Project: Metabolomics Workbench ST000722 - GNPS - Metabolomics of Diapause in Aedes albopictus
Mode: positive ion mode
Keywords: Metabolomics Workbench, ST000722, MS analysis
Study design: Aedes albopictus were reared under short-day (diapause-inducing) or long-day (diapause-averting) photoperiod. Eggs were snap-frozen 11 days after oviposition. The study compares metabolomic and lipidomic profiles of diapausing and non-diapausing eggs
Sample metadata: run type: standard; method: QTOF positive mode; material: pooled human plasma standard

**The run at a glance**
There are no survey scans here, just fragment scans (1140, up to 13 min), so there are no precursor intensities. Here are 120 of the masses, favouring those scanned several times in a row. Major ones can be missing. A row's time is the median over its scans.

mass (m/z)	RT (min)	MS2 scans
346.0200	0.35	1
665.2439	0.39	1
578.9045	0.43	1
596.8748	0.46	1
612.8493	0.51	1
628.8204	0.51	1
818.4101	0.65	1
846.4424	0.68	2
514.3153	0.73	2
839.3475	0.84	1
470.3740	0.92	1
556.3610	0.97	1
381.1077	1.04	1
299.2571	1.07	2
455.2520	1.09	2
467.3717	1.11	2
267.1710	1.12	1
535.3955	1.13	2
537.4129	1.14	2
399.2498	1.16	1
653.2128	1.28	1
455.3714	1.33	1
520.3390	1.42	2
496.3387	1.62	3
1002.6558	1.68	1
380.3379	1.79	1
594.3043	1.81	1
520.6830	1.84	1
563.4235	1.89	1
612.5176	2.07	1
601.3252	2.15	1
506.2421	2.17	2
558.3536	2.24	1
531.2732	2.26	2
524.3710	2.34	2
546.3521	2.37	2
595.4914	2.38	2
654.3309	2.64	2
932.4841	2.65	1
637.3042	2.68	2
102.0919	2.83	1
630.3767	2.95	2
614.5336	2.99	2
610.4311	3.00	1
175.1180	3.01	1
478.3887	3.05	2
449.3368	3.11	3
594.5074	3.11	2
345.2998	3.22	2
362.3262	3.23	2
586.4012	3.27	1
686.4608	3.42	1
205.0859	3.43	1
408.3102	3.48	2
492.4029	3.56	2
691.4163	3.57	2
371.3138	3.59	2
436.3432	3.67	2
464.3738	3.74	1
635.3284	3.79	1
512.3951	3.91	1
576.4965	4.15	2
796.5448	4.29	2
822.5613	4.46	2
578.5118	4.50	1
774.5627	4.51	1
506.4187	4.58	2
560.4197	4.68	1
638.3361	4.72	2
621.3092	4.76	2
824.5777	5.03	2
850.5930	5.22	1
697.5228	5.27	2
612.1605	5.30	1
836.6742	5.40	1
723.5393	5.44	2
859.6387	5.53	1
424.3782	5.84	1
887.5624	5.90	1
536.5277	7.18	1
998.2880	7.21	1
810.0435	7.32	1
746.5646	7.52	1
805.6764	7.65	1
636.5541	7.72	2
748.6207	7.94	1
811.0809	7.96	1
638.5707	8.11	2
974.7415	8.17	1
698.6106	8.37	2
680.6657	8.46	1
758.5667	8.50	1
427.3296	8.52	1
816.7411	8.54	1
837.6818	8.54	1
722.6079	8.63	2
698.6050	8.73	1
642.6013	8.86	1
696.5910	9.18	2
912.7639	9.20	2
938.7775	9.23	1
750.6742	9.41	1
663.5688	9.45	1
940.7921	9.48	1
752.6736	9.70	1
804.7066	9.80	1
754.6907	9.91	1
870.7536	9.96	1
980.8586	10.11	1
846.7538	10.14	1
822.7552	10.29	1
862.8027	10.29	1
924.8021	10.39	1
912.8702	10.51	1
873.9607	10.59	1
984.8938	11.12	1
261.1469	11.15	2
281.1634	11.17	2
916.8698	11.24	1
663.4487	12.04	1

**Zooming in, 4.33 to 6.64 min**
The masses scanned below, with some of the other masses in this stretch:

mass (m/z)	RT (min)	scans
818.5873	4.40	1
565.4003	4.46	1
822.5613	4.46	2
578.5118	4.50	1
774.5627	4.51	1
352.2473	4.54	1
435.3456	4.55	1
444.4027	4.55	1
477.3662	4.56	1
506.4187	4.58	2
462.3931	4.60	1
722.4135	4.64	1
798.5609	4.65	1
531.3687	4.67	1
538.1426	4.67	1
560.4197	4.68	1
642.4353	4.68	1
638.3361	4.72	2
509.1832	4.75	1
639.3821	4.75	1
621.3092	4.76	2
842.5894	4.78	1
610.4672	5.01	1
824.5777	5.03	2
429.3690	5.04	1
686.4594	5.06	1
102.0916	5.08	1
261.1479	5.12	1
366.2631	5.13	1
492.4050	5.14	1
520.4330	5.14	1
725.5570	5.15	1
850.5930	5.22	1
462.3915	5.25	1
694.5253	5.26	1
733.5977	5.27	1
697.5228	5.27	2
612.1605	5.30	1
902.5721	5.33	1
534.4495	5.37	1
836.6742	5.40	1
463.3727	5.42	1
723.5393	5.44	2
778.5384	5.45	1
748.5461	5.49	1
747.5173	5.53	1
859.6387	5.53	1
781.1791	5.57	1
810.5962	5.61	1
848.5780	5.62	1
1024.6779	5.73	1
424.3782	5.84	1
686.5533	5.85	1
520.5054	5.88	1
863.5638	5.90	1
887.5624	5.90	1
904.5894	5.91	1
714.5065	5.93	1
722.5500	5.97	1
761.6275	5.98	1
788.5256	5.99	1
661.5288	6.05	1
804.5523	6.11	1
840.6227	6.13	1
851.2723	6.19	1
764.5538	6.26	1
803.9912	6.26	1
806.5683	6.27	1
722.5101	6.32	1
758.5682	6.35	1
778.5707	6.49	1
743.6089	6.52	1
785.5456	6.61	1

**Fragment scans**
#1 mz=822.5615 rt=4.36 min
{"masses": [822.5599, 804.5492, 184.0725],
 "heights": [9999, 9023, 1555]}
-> Likely the lipid PC 38:6;O (C46H80NO9P, [M+H]+). (p = 0.83).
Fragment ions:
  m/z 184.0725 C5H15NO4P+
  m/z 804.5492 C46H79NO8P+ loss of H2O
  m/z 822.5599 precursor

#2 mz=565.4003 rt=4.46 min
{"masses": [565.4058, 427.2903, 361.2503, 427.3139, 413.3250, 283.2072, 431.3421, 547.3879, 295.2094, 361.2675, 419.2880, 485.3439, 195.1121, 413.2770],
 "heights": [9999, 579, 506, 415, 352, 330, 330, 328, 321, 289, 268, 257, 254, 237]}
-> Tentative composition C40H53O2+. This spectrum alone may not be enough to confirm it.

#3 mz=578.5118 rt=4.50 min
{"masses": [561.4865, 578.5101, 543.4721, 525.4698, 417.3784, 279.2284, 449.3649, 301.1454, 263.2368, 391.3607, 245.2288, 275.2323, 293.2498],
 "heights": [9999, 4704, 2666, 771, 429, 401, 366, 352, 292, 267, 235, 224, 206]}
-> Ion C36H68NO4+, likely [M+NH4]+ of C36H64O4; structure open. (p = 0.86). Class: Fatty Acyls.
Fragment ions:
  m/z 525.4698 C36H61O2+ loss of 2 H2O + NH3
  m/z 561.4865 C36H65O4+ loss of NH3
  m/z 578.5101 precursor

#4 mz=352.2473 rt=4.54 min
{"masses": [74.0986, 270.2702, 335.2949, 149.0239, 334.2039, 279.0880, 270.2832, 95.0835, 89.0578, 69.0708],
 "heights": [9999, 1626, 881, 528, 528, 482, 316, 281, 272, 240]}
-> Tentative composition C20H34NO4+. This spectrum alone may not be enough to confirm it.

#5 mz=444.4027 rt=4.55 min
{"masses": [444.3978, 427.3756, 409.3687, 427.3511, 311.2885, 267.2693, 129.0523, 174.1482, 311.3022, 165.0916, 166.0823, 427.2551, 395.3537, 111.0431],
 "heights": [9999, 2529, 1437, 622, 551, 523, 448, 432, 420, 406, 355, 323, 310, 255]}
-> Mass differences fit NH3 to 427.3756. Ranked ion formulas (unconfirmed): C26H54NO4+ 0.90. Assuming C26H54NO4+: assigned ions: 427.3756 C26H51O4+, 409.3687 C26H49O3+, 395.3537 C25H47O3+, 267.2693 C18H35O+, 174.1482 C9H20NO2+, 165.0916 C10H13O2+, 111.0431 C6H7O2+. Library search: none.

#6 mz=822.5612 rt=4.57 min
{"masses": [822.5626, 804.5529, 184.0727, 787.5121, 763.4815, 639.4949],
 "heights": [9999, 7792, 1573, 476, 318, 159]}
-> Likely the lipid PC 38:6;O (C46H80NO9P, [M+H]+). (p = 0.83).
Fragment ions:
  m/z 184.0727 C5H15NO4P+
  m/z 804.5529 C46H79NO8P+ loss of H2O
  m/z 822.5626 precursor

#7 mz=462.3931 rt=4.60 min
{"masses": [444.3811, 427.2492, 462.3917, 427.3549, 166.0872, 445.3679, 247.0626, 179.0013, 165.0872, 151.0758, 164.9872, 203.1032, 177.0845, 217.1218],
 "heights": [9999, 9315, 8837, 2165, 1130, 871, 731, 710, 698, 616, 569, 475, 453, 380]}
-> Mass differences fit H2O to 444.3811, H2O + NH3 to 427.3549. By mass alone: 166.0872 C9H12NO2+. Formula: undetermined. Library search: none.

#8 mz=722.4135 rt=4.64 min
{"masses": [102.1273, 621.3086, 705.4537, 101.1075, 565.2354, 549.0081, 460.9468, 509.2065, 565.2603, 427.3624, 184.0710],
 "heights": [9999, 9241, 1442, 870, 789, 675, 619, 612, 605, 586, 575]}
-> By mass alone: 102.1273 C6H16N+, 101.1075 C5H13N2+. Formula: undetermined. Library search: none.

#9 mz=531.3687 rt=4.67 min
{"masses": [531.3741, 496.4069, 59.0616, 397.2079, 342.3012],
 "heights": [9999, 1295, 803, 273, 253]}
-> Tentative composition C31H52N2O3P+. Another ion of the same compound would help confirm this.

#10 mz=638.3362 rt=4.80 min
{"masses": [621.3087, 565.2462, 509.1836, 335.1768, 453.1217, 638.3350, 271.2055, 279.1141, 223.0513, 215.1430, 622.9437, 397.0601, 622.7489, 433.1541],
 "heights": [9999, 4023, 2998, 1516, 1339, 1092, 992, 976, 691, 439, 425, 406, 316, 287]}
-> Tentative composition C33H54NO7P2+. (p = 0.59).
Fragment ions:
  m/z 215.1430 C15H19O+
  m/z 223.0513 C11H12O3P+
  m/z 271.2055 C19H27O+
  m/z 279.1141 C15H20O3P+
  m/z 397.0601 C17H19O7P2+
  m/z 453.1217 C21H27O7P2+
  m/z 509.1836 C25H35O7P2+
  m/z 565.2462 C29H43O7P2+ loss of C4H11N
  m/z 621.3087 C33H51O7P2+ loss of NH3
  m/z 638.3350 precursor
Structure candidates for C33H50O7P2 [M+NH4]+, most likely first:
  CC(C)(C)c1ccc(OP2OCC3(CO2)COP(=O)(Oc2ccc(C(C)(C)C)cc2C(C)(C)C)OC3)c(C(C)(C)C)c1, p=39%
  none of these, p=61%

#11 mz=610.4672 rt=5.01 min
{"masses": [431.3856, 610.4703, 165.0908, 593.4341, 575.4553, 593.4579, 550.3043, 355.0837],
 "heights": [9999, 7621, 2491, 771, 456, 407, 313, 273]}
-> Tentatively Cc1c(C)c2c(c(C)c1OC1OC(CO)C(O)C(O)C1O)CCC(C)(CCCC(C)CCCC(C)CCCC(C)C)O2 or a related isomer (C35H60O7, [M+NH4]+). (p = 0.68).
Fragment ions:
  m/z 165.0908 C10H13O2+
  m/z 431.3856 C29H51O2+
  m/z 610.4703 precursor

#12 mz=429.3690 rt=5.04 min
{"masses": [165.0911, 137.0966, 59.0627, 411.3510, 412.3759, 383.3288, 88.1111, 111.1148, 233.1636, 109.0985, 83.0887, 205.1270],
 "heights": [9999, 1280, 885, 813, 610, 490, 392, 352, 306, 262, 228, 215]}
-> By mass alone: 137.0966 C9H13O+. Ranked ion formulas (unconfirmed): C29H49O2+ 0.25. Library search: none.

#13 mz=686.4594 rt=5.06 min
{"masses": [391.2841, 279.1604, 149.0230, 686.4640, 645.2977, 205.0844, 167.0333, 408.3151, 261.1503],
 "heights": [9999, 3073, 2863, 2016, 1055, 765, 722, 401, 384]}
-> Tentative composition C40H64NO8+. Another ion of the same compound would help confirm this. (p = 0.61).
Fragment ions:
  m/z 149.0230 C8H5O3+
  m/z 167.0333 C8H7O4+
  m/z 205.0844 C12H13O3+
  m/z 279.1604 C16H23O4+
  m/z 391.2841 C24H39O4+
  m/z 686.4640 precursor

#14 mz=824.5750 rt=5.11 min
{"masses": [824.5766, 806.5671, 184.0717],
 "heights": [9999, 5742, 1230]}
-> Tentative composition C44H84NNaO9P+. Another ion of the same compound would help confirm this. (p = 0.51).
Fragment ions:
  m/z 806.5671 C44H82NNaO8P+ loss of H2O
  m/z 824.5766 precursor

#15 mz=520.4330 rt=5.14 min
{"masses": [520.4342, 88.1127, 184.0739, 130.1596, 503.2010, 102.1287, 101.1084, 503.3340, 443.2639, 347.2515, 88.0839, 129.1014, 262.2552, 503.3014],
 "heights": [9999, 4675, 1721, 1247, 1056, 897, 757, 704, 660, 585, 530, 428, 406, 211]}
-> By mass alone: 130.1596 C8H20N+, 102.1287 C6H16N+, 101.1084 C5H13N2+, 88.1127 C5H14N+. Formula: undetermined. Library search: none.

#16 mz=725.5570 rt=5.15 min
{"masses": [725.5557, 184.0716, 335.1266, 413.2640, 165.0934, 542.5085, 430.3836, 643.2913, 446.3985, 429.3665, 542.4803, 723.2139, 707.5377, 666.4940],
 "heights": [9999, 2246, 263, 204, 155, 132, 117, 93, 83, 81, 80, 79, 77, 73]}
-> Ion formula C41H78N2O6P+; adduct and structure open.

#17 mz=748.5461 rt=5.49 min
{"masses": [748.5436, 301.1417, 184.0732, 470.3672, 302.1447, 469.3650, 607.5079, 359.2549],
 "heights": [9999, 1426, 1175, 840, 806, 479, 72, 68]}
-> Likely the lipid PS O-34:1 (C40H78NO9P, [M+H]+). (p = 0.85).
Fragment ions:
  m/z 184.0732 C5H15NO4P+
  m/z 469.3650 C24H54O6P+
  m/z 607.5079 C34H72O6P+
  m/z 748.5436 precursor

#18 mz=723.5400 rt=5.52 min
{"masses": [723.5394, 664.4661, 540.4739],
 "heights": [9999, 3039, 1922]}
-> Tentatively the lipid SM 34:2;O2 (C39H77N2O6P, [M+Na]+). (p = 0.55).
Fragment ions:
  m/z 664.4661 C36H68NNaO6P+ loss of C3H9N
  m/z 723.5394 precursor

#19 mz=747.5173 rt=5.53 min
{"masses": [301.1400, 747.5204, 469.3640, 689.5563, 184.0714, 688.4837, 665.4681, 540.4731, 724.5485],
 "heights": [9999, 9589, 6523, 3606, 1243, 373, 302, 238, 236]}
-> Ion C40H76O10P+, likely [M+H]+ of C40H75O10P; structure open. This scan alone may not settle the call. (p = 0.88).
Fragment ions:
  m/z 301.1400 C11H26O7P+
  m/z 469.3640 C24H54O6P+
  m/z 747.5204 precursor

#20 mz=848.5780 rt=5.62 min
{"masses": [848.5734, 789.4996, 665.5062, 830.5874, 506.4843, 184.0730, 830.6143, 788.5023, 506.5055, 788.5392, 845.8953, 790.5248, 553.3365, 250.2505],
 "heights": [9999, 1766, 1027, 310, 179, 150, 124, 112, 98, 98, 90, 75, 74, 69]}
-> Likely the lipid PC 38:4;O (C46H84NO9P, [M+Na]+). (p = 0.84).
Fragment ions:
  m/z 789.4996 C43H75NaO9P+ loss of C3H9N
  m/z 848.5734 precursor

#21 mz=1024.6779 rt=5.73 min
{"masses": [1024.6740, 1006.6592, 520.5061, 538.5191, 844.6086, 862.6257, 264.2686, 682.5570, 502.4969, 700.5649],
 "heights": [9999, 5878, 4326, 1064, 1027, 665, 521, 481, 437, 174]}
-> Tentative composition C52H98NO18+. This spectrum alone may not be enough to confirm it.

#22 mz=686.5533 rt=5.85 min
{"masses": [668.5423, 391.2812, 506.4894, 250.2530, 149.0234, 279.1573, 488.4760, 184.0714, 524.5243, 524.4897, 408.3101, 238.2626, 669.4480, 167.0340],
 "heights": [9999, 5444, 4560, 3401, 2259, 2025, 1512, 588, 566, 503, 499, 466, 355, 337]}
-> Tentatively the lipid HexCer 33:1;O2 (C39H75NO8, [M+H]+). (p = 0.54).
Fragment ions:
  m/z 149.0234 C8H5O3+
  m/z 250.2530 C17H32N+
  m/z 279.1573 C16H23O4+
  m/z 506.4894 C33H64NO2+
  m/z 668.5423 C39H74NO7+ loss of H2O

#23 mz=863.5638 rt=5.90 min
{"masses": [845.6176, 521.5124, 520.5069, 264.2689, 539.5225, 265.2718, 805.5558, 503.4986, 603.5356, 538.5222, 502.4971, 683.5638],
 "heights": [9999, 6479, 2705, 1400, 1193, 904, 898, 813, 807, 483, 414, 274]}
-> Ion formula C45H84O13P+; adduct and structure open. Another ion of the same compound would help confirm this.

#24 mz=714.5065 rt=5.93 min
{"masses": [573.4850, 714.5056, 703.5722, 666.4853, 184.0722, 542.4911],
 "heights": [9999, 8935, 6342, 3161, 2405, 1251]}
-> Tentative composition C39H73NO8P+. (p = 0.80).
Fragment ions:
  m/z 184.0722 C5H15NO4P+
  m/z 542.4911 C36H64NO2+
  m/z 573.4850 C37H65O4+
  m/z 666.4853 C38H69NO6P+ loss of CH4O2
  m/z 714.5056 precursor

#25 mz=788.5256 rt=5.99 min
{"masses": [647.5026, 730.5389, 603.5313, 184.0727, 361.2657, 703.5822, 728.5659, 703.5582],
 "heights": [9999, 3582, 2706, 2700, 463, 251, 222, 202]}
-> Tentative composition C45H75NO8P+. This scan alone may not settle the call. (p = 0.72).
Fragment ions:
  m/z 184.0727 C5H15NO4P+
  m/z 603.5313 C39H71O4+
  m/z 647.5026 C43H67O4+

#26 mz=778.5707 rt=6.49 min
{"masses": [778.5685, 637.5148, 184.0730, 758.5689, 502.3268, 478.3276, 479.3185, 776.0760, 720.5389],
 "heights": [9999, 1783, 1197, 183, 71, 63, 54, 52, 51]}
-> Tentative composition C45H81NO7P+. (p = 0.55).
Fragment ions:
  m/z 184.0730 C5H15NO4P+
  m/z 502.3268 C26H49NO6P+
  m/z 778.5685 precursor

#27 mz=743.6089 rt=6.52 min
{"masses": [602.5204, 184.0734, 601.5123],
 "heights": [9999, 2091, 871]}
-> Likely the lipid SM 37:2;O2 (C42H83N2O6P, [M+H]+). This scan alone may not settle the call. (p = 0.86).
Fragment ions:
  m/z 184.0734 C5H15NO4P+

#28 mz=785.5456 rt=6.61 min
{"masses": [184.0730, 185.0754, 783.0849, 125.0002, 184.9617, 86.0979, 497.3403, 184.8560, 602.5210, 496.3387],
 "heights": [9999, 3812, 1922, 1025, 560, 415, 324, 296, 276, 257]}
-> Tentative composition C42H78N2O9P+. (p = 0.77).
Fragment ions:
  m/z 125.0002 C2H6O4P+
  m/z 184.0730 C5H15NO4P+

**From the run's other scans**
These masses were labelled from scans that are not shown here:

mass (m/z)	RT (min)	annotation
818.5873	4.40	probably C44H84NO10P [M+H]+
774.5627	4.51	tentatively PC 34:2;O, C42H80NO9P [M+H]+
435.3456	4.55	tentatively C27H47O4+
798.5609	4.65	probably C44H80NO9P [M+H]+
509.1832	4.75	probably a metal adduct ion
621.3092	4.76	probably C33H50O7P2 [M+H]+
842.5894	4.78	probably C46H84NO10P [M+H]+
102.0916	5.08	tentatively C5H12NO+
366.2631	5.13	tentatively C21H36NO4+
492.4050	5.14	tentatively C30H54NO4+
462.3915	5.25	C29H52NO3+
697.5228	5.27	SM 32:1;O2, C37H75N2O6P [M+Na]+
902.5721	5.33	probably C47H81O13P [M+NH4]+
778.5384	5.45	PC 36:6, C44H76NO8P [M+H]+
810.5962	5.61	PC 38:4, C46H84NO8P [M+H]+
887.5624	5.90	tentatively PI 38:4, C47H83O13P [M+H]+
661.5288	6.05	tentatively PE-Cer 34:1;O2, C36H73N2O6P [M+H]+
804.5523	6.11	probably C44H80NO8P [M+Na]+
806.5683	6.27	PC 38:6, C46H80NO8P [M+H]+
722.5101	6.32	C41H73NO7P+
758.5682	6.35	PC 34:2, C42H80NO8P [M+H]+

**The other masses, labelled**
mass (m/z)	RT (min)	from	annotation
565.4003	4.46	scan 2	tentatively C40H53O2+
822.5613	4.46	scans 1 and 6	likely PC 38:6;O, C46H80NO9P [M+H]+
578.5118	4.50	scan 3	probably C36H64O4 [M+NH4]+
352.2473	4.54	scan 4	tentatively C20H34NO4+
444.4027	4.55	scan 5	unlabelled
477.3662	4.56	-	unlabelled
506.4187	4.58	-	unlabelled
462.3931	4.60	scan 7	unlabelled
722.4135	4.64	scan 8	unlabelled
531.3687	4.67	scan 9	tentatively C31H52N2O3P+
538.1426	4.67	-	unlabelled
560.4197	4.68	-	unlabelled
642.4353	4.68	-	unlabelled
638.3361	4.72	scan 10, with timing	probably [M+NH4]+ of the molecule that gives 621.3092 (C33H50O7P2)
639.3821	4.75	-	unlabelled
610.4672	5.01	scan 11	tentatively Cc1c(C)c2c(c(C)c1OC1OC(CO)C(O)C(O)C1O)CCC(C)(CCCC(C)CCCC(C)CCCC(C)C)O2 or an isomer, C35H60O7 [M+NH4]+
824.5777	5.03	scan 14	tentatively C44H84NNaO9P+
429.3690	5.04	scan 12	unlabelled
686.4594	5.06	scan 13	tentatively C40H64NO8+
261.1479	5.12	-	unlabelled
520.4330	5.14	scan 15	unlabelled
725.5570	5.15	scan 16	probably C41H78N2O6P+
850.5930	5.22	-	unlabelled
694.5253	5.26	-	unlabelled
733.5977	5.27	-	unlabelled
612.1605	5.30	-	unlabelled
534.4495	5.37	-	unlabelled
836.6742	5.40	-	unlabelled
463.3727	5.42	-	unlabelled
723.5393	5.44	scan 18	tentatively SM 34:2;O2, C39H77N2O6P [M+Na]+
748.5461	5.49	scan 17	likely PS O-34:1, C40H78NO9P [M+H]+
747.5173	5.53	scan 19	probably C40H75O10P [M+H]+
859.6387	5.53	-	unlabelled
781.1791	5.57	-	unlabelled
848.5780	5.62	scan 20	likely PC 38:4;O, C46H84NO9P [M+Na]+
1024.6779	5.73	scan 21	tentatively C52H98NO18+
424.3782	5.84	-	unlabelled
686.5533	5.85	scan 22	tentatively HexCer 33:1;O2, C39H75NO8 [M+H]+
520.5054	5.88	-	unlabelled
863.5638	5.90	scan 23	probably C45H84O13P+
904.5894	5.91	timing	probably [M+NH4]+ of the molecule that gives 887.5624 (tentatively PI 38:4)
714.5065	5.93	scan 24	tentatively C39H73NO8P+
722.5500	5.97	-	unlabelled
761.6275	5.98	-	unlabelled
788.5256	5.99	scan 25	tentatively C45H75NO8P+
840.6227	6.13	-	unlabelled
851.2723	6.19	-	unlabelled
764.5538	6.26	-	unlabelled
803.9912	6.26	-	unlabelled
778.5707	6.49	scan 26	tentatively C45H81NO7P+
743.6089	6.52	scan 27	likely SM 37:2;O2, C42H83N2O6P [M+H]+
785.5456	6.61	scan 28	tentatively C42H78N2O9P+

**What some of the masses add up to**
- At 4.76 min, 2 masses probably come from one molecule, C33H50O7P2: 621.3092 [M+H]+ and 638.3361 [M+NH4]+.
- At 5.90 min, 2 masses probably come from one molecule, tentatively PI 38:4 (C47H83O13P): 887.5624 [M+H]+ and 904.5894 [M+NH4]+.